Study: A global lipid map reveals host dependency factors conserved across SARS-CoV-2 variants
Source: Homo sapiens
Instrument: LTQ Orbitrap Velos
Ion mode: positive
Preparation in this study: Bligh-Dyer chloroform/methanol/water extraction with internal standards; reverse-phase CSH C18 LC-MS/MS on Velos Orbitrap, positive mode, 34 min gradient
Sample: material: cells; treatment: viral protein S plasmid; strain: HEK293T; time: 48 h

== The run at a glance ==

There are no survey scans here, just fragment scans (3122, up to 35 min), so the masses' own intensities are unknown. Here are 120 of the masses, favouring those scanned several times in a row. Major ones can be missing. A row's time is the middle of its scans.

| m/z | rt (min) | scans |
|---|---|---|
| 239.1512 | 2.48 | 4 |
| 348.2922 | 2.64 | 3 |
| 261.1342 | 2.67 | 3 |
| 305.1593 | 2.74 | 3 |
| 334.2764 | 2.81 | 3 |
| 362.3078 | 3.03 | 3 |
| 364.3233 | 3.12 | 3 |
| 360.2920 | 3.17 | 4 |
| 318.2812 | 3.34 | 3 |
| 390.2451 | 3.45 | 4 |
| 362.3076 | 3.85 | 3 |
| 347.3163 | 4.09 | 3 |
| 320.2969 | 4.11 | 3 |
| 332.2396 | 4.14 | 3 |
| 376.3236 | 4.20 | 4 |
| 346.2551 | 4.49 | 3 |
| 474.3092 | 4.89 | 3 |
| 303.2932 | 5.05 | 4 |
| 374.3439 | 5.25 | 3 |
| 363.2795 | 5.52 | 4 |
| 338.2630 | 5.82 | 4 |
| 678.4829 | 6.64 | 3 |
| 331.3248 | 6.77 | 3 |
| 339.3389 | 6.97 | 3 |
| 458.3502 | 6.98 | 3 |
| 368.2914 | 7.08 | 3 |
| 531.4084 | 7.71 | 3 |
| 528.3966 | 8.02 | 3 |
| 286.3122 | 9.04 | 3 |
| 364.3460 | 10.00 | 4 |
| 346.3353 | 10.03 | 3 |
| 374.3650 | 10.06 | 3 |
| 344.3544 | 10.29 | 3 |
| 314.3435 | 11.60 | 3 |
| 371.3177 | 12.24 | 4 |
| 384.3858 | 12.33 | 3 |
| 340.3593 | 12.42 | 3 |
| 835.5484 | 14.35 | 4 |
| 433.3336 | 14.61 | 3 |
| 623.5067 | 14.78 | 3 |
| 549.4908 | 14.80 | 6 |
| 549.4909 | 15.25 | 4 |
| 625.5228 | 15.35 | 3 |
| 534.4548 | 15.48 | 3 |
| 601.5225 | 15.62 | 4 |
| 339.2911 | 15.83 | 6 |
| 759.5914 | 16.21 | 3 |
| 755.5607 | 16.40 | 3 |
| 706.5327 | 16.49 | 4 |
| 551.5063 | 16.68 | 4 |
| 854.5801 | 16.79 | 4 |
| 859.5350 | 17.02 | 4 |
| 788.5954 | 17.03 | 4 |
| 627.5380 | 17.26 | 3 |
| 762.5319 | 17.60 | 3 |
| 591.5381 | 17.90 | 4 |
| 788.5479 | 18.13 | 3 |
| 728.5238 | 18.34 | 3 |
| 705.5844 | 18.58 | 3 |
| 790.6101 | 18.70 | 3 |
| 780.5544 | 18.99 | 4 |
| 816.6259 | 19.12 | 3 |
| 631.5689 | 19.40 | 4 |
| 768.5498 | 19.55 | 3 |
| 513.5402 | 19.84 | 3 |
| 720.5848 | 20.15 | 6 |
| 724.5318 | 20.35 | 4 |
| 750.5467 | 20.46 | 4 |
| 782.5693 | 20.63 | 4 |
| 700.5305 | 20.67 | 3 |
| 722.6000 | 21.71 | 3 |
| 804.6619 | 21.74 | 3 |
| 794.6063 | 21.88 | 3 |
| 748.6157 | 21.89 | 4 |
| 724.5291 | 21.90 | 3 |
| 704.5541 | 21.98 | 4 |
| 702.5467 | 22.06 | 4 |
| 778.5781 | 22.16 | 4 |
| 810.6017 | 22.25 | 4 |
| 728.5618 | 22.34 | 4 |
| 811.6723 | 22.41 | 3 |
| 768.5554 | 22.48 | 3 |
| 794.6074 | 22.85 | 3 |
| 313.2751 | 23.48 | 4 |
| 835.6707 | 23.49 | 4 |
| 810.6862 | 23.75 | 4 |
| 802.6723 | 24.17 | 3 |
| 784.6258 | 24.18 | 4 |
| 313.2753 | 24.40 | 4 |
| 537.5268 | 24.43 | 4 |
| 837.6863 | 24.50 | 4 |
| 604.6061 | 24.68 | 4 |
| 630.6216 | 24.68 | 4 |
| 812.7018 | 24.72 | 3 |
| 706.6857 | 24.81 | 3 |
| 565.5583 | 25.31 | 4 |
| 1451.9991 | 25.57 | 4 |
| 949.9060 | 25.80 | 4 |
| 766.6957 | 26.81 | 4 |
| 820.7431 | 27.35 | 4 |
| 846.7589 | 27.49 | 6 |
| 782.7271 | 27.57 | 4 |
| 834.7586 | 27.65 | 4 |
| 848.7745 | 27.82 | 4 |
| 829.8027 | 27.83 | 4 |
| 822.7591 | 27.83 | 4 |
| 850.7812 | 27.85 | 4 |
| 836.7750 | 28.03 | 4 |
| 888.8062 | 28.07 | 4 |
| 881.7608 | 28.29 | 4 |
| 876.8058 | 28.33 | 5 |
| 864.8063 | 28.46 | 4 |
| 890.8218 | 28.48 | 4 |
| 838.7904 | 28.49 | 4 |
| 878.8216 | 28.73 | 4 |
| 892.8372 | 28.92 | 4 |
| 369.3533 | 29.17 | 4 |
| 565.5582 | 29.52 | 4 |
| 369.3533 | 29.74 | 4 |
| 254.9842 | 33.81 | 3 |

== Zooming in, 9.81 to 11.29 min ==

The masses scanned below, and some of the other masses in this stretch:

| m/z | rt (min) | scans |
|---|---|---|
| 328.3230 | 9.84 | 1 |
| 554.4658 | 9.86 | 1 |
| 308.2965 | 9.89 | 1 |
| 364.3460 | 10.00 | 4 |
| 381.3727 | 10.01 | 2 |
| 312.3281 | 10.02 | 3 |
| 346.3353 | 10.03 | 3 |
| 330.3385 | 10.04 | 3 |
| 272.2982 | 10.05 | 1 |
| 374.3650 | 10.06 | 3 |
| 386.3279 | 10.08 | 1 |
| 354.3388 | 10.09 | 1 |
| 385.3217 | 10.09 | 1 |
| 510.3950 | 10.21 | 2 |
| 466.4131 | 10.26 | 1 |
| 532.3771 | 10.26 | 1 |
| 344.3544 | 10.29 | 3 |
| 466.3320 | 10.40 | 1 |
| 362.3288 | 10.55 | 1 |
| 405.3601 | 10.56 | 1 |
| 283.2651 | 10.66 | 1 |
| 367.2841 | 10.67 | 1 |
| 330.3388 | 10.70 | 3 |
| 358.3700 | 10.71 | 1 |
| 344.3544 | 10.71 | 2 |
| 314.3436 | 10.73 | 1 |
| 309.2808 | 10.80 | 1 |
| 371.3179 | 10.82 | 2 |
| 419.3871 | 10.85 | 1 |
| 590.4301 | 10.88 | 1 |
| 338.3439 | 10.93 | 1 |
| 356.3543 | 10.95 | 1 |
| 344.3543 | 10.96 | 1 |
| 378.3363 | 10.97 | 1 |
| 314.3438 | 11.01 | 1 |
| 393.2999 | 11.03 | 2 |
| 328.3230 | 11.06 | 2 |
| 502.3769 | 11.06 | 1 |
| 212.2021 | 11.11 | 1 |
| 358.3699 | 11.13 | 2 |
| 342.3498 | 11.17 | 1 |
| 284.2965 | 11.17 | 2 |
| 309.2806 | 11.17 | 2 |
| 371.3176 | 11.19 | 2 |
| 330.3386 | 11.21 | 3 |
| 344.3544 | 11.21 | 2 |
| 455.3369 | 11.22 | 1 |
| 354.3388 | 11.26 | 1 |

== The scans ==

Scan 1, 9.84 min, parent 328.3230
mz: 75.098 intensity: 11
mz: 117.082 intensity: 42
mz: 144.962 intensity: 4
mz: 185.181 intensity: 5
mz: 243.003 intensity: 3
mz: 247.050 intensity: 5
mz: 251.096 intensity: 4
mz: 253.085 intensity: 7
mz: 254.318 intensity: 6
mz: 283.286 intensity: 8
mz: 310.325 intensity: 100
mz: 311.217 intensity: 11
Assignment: Tentative composition C20H42NO2+. Much of the strong signal is not assigned to this ion.

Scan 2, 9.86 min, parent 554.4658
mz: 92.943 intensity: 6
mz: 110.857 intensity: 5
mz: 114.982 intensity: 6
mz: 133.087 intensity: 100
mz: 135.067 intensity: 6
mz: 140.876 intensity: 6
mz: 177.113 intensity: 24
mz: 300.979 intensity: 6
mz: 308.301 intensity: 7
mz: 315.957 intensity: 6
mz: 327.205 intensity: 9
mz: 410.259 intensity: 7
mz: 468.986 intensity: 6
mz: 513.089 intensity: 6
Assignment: Tentative composition C29H64NO8+.

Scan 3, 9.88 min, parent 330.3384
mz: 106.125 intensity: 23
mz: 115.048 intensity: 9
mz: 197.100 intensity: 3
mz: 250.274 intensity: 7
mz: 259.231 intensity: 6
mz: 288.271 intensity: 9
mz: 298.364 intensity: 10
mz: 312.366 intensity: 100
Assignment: Tentative composition C20H44NO2+. Much of the strong signal is not assigned to this ion.

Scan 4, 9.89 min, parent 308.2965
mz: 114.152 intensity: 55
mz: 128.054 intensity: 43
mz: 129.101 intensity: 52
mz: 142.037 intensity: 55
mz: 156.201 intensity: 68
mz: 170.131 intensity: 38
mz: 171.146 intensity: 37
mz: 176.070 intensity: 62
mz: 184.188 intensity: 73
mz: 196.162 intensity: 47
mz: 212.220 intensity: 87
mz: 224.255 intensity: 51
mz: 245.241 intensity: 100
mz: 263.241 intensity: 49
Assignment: Tentative composition C20H38NO+. Much of the strong signal is not assigned to this ion.

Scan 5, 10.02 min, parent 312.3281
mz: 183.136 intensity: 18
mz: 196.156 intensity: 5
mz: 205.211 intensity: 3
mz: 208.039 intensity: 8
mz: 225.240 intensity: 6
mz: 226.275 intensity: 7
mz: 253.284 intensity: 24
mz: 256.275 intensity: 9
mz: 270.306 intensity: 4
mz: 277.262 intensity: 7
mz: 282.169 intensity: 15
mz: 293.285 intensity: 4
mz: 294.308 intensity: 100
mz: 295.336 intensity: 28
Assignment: Tentative composition C20H42NO+. A better scan would help confirm this. Much of the strong signal is not assigned to this ion.

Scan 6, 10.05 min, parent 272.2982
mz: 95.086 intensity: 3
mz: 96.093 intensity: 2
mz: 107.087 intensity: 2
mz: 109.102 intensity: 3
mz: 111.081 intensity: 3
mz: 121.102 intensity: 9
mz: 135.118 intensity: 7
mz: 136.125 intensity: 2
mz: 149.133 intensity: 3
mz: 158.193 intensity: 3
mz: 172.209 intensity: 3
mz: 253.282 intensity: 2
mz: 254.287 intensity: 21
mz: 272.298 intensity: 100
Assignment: Mass differences fit H2O to 254.287.

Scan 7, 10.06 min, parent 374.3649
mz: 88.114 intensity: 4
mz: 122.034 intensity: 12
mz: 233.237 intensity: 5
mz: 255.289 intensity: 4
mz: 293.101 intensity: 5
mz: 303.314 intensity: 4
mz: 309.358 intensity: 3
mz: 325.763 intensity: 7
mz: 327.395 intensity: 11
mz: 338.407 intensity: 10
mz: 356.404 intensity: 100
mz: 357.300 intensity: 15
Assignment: Tentative composition C22H48NO3+. Another ion of the same compound would help confirm this. Much of the strong signal is not assigned to this ion.

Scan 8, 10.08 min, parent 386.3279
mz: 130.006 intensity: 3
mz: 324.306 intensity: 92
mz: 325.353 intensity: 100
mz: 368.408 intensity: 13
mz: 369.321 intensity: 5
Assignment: Tentative composition C22H44NO4+. Much of the strong signal is not assigned to this ion.

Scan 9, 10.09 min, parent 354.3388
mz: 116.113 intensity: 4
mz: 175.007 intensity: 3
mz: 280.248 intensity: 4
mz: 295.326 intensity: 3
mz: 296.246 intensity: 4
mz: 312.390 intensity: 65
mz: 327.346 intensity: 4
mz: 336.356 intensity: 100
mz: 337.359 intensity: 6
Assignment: Composition C22H44NO2+; not identified further. A better scan would help confirm this. Much of the strong signal is not assigned to this ion.

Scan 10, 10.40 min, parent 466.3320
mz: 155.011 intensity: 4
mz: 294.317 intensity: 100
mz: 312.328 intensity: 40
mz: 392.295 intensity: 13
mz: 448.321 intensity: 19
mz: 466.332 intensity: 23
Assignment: Ion C23H49NO6P+, likely [M+H]+ of C23H48NO6P; structure open. Class: Glycerophospholipids.
Fragment ions: 294.317 C20H40N+ (loss of C3H9O6P) | 312.328 C20H42NO+ (loss of C3H7O5P) | 392.295 C20H43NO4P+ (loss of C3H6O2) | 448.321 C23H47NO5P+ (loss of H2O) | 466.332 precursor

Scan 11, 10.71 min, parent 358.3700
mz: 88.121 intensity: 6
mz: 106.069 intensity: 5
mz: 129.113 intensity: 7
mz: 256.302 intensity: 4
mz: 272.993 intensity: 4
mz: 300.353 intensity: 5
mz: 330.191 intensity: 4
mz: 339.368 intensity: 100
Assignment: Tentative composition C22H48NO2+.

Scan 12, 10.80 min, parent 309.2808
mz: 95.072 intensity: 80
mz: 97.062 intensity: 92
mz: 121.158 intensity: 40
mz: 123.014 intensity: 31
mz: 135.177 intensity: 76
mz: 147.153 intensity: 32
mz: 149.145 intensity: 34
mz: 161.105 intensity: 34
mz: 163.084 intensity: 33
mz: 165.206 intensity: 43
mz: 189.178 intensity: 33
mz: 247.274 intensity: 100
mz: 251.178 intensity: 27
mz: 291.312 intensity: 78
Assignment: Tentative composition C20H37O2+. A better scan would help confirm this. Much of the strong signal is not assigned to this ion.

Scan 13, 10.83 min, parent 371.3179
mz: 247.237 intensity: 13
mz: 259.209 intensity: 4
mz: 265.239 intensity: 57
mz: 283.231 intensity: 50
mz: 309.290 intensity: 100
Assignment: Tentative composition C22H43O4+. A better scan would help confirm this. Much of the strong signal is not assigned to this ion.

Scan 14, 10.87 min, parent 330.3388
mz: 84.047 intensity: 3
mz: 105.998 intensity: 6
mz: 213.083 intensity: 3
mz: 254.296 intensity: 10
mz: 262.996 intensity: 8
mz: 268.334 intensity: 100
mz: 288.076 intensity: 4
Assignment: Tentative composition C20H44NO2+.

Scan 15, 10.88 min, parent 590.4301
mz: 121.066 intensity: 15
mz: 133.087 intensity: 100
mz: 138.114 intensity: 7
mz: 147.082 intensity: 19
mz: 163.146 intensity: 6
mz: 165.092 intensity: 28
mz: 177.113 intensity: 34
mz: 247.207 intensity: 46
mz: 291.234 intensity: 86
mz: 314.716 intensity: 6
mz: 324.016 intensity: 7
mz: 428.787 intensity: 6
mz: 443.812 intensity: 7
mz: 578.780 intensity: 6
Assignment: Tentatively CCCCCCCCCc1ccc(OCCOCCOCCOCCOCCOCCOCCOCCO)cc1 or a related isomer (C31H56O9, [M+NH4]+).
Chance of each structure for C31H56O9 [M+NH4]+: CCCCCCCCCc1ccc(OCCOCCOCCOCCOCCOCCOCCOCCO)cc1: 0.33 | CCC(C)CCC(CC)c1ccc(OCCOCCOCCOCCOCCOCCOCCOCCO)cc1: 0.04 | CCCCCCC(C)(C)c1ccc(OCCOCCOCCOCCOCCOCCOCCOCCO)cc1: 0.04 | CCCCC(CCCC)c1ccc(OCCOCCOCCOCCOCCOCCOCCOCCO)cc1: 0.03 | none of these: 0.56
Fragment ions: 121.066 C8H9O+ | 147.082 C10H11O+ | 165.092 C10H13O2+ | 247.207 C17H27O+ | 291.234 C19H31O2+

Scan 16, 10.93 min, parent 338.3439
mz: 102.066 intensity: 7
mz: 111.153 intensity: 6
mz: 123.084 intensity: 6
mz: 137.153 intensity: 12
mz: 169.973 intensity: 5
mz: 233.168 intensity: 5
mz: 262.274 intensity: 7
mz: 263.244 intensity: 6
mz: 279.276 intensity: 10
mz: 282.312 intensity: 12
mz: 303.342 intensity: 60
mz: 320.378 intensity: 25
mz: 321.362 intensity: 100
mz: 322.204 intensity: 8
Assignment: Tentative composition C22H44NO+. A better scan would help confirm this. Much of the strong signal is not assigned to this ion.

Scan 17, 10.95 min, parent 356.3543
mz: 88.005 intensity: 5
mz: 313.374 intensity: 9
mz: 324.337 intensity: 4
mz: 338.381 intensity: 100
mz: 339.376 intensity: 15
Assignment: Tentative composition C22H46NO2+. Much of the strong signal is not assigned to this ion.

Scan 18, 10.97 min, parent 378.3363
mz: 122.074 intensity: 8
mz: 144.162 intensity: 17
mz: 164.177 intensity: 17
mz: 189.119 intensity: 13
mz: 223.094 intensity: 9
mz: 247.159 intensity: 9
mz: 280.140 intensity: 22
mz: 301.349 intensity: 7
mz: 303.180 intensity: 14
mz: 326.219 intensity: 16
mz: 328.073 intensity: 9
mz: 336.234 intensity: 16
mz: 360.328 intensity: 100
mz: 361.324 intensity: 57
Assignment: Composition C22H45NNaO2+; not identified further. Another ion of the same compound would help confirm this. Much of the strong signal is not assigned to this ion.

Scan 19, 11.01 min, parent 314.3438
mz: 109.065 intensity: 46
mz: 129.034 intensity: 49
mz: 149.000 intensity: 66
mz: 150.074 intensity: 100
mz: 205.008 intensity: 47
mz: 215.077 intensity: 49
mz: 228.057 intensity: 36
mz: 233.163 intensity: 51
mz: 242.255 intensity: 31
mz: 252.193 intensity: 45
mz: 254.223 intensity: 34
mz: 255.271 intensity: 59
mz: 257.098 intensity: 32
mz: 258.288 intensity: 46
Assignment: Tentative composition C20H44NO+. A better scan would help confirm this. Much of the strong signal is not assigned to this ion.

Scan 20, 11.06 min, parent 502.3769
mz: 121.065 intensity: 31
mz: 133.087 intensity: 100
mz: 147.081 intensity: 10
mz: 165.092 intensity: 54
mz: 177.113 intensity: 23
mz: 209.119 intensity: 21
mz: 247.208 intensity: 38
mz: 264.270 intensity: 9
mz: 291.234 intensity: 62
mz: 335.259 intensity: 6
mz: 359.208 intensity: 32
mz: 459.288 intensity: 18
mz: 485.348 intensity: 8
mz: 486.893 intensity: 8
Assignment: Tentatively CCCCCCCCCc1ccc(OCCOCCOCCOCCOCCOCCO)cc1 or a related isomer (C27H48O7, [M+NH4]+).
Chance of each structure for C27H48O7 [M+NH4]+: CCCCCCCCCc1ccc(OCCOCCOCCOCCOCCOCCO)cc1: 0.37 | CCCCCCC(C)(C)c1ccc(OCCOCCOCCOCCOCCOCCO)cc1: 0.29 | CCC(C)CCC(CC)c1ccc(OCCOCCOCCOCCOCCOCCO)cc1: 0.04 | none of these: 0.30
Fragment ions: 121.065 C8H9O+ | 147.081 C10H11O+ | 165.092 C10H13O2+ | 209.119 C12H17O3+ | 247.208 C17H27O+ | 264.270 C18H34N+ | 359.208 C18H31O7+ (loss of C9H21N)

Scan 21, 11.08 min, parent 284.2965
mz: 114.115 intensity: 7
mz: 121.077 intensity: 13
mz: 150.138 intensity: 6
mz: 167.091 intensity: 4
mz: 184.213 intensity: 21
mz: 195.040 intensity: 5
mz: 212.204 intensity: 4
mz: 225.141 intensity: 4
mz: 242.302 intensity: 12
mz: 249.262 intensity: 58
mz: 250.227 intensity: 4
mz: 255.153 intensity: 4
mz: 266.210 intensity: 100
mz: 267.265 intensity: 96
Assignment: Tentative composition C18H38NO+. Much of the strong signal is not assigned to this ion.

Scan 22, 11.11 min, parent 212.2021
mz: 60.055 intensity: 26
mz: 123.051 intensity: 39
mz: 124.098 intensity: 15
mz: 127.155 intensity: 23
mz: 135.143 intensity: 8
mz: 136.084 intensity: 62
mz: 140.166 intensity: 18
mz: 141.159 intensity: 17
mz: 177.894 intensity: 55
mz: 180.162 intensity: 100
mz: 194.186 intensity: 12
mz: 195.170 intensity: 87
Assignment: Tentative composition C13H26NO+. A better scan would help confirm this. Much of the strong signal is not assigned to this ion.

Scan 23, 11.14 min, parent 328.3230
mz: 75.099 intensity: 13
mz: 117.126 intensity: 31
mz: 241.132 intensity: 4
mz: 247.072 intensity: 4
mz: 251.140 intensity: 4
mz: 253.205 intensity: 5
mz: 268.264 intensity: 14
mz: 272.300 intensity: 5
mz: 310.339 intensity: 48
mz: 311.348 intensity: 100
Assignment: Tentative composition C20H42NO2+. Much of the strong signal is not assigned to this ion.

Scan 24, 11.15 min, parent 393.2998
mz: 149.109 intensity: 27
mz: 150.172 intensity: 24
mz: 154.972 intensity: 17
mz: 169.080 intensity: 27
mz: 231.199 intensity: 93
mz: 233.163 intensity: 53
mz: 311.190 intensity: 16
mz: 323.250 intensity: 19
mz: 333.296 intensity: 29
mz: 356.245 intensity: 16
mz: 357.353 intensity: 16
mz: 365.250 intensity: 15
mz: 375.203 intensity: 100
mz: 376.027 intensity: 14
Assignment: Tentative composition C22H42NaO4+. Another ion of the same compound would help confirm this. Much of the strong signal is not assigned to this ion.

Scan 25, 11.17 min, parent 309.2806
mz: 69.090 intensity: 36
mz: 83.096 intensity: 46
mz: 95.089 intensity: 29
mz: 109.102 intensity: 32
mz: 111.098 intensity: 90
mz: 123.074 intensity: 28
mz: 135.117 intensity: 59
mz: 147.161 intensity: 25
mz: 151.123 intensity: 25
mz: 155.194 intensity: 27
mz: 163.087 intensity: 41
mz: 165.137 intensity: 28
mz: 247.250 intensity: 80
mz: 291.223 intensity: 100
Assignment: Tentative composition C20H37O2+. Much of the strong signal is not assigned to this ion.

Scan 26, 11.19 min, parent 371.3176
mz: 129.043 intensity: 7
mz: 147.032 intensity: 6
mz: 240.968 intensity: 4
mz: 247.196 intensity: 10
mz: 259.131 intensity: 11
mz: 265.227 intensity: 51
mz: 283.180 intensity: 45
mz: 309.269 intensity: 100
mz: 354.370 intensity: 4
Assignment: Tentative composition C22H43O4+. A better scan would help confirm this. Much of the strong signal is not assigned to this ion.

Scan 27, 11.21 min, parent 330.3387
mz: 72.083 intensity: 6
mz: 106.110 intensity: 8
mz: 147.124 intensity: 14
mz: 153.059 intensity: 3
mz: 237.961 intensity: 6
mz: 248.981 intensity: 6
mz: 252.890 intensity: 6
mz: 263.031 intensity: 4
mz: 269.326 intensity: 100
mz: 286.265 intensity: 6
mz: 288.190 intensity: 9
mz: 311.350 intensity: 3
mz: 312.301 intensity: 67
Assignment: Tentative composition C20H44NO2+. Much of the strong signal is not assigned to this ion.

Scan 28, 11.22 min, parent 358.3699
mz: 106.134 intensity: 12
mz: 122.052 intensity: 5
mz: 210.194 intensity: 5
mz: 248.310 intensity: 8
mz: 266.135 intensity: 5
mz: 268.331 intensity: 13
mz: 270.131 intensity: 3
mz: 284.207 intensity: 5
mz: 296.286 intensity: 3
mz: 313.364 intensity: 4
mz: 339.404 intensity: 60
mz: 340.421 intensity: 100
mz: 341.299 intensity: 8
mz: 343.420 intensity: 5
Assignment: Tentative composition C22H48NO2+.

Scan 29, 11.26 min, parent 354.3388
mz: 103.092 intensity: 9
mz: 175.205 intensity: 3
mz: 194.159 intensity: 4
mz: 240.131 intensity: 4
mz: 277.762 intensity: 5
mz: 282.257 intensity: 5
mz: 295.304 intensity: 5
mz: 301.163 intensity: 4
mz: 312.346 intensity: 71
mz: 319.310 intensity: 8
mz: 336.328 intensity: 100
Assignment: Tentative composition C22H44NO2+.
Fragment ions: 336.328 C22H42NO+ (loss of H2O)

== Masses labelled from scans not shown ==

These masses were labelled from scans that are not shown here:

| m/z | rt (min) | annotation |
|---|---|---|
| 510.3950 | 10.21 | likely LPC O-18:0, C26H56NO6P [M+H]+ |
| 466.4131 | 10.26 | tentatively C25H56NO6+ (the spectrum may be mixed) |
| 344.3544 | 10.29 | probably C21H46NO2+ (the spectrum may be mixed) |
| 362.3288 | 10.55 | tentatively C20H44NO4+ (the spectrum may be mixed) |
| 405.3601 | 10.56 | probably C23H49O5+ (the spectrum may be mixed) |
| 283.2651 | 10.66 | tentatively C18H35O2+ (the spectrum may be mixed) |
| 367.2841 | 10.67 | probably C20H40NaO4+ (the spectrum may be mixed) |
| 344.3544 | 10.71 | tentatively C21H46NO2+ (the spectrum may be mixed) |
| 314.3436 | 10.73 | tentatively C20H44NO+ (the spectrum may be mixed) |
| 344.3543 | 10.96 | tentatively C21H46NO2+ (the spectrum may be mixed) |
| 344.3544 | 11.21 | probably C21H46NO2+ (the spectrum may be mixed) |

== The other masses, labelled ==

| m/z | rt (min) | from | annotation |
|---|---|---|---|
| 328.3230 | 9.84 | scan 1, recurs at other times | tentatively C20H42NO2+ (the spectrum may be mixed) (perhaps background, or a peak's tail) |
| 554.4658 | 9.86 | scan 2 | tentatively C29H64NO8+ |
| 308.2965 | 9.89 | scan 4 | tentatively C20H38NO+ (the spectrum may be mixed) |
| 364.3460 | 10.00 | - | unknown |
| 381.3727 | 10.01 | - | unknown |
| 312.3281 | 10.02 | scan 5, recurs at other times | tentatively C20H42NO+ (the spectrum may be mixed) (perhaps background, or a peak's tail) |
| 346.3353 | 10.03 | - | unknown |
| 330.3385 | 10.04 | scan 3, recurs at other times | tentatively C20H44NO2+ (the spectrum may be mixed) (perhaps background, or a peak's tail) |
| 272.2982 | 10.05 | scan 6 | unknown |
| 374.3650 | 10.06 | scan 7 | tentatively C22H48NO3+ (the spectrum may be mixed) |
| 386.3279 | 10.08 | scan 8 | tentatively C22H44NO4+ (the spectrum may be mixed) |
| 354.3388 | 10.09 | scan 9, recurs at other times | probably C22H44NO2+ (the spectrum may be mixed) (perhaps background, or a peak's tail) |
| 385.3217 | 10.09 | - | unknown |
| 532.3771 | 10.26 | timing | probably [M+Na]+ of the molecule that gives 510.3950 (likely LPC O-18:0) |
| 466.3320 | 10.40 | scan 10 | probably C23H48NO6P [M+H]+ |
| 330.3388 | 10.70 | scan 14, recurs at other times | tentatively C20H44NO2+ (perhaps background, or a peak's tail) |
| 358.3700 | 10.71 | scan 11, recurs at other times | tentatively C22H48NO2+ (perhaps background, or a peak's tail) |
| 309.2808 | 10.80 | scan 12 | tentatively C20H37O2+ (the spectrum may be mixed) |
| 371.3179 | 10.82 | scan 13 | tentatively C22H43O4+ (the spectrum may be mixed) |
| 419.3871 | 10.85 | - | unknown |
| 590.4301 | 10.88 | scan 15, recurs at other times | tentatively CCCCCCCCCc1ccc(OCCOCCOCCOCCOCCOCCOCCOCCO)cc1 or an isomer, C31H56O9 [M+NH4]+, usually a lab contaminant (perhaps background, or a peak's tail) |
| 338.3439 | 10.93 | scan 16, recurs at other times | tentatively C22H44NO+ (the spectrum may be mixed) (perhaps background, or a peak's tail) |
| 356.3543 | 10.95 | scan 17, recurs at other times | tentatively C22H46NO2+ (the spectrum may be mixed) (perhaps background, or a peak's tail) |
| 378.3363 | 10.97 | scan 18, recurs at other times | probably C22H45NNaO2+ (the spectrum may be mixed) (perhaps background, or a peak's tail) |
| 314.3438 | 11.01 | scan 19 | tentatively C20H44NO+ (the spectrum may be mixed) |
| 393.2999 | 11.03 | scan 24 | tentatively C22H42NaO4+ (the spectrum may be mixed) |
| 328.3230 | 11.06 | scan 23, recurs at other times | tentatively C20H42NO2+ (the spectrum may be mixed) (perhaps background, or a peak's tail) |
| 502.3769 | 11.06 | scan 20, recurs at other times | tentatively CCCCCCCCCc1ccc(OCCOCCOCCOCCOCCOCCO)cc1 or an isomer, C27H48O7 [M+NH4]+, usually a lab contaminant (perhaps background, or a peak's tail) |
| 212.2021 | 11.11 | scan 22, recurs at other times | tentatively C13H26NO+ (the spectrum may be mixed) (perhaps background, or a peak's tail) |
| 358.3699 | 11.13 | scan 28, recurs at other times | tentatively C22H48NO2+ (perhaps background, or a peak's tail) |
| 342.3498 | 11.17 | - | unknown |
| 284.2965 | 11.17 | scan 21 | tentatively C18H38NO+ (the spectrum may be mixed) |
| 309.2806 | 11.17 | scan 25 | tentatively C20H37O2+ (the spectrum may be mixed) |
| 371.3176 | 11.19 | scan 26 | tentatively C22H43O4+ (the spectrum may be mixed) |
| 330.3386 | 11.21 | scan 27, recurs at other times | tentatively C20H44NO2+ (the spectrum may be mixed) (perhaps background, or a peak's tail) |
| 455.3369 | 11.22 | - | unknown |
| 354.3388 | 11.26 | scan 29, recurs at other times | tentatively C22H44NO2+ (perhaps background, or a peak's tail) |

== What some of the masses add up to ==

- At 10.21 min, 2 masses probably come from one molecule, likely LPC O-18:0 (C26H56NO6P): 510.3950 [M+H]+ and 532.3771 [M+Na]+.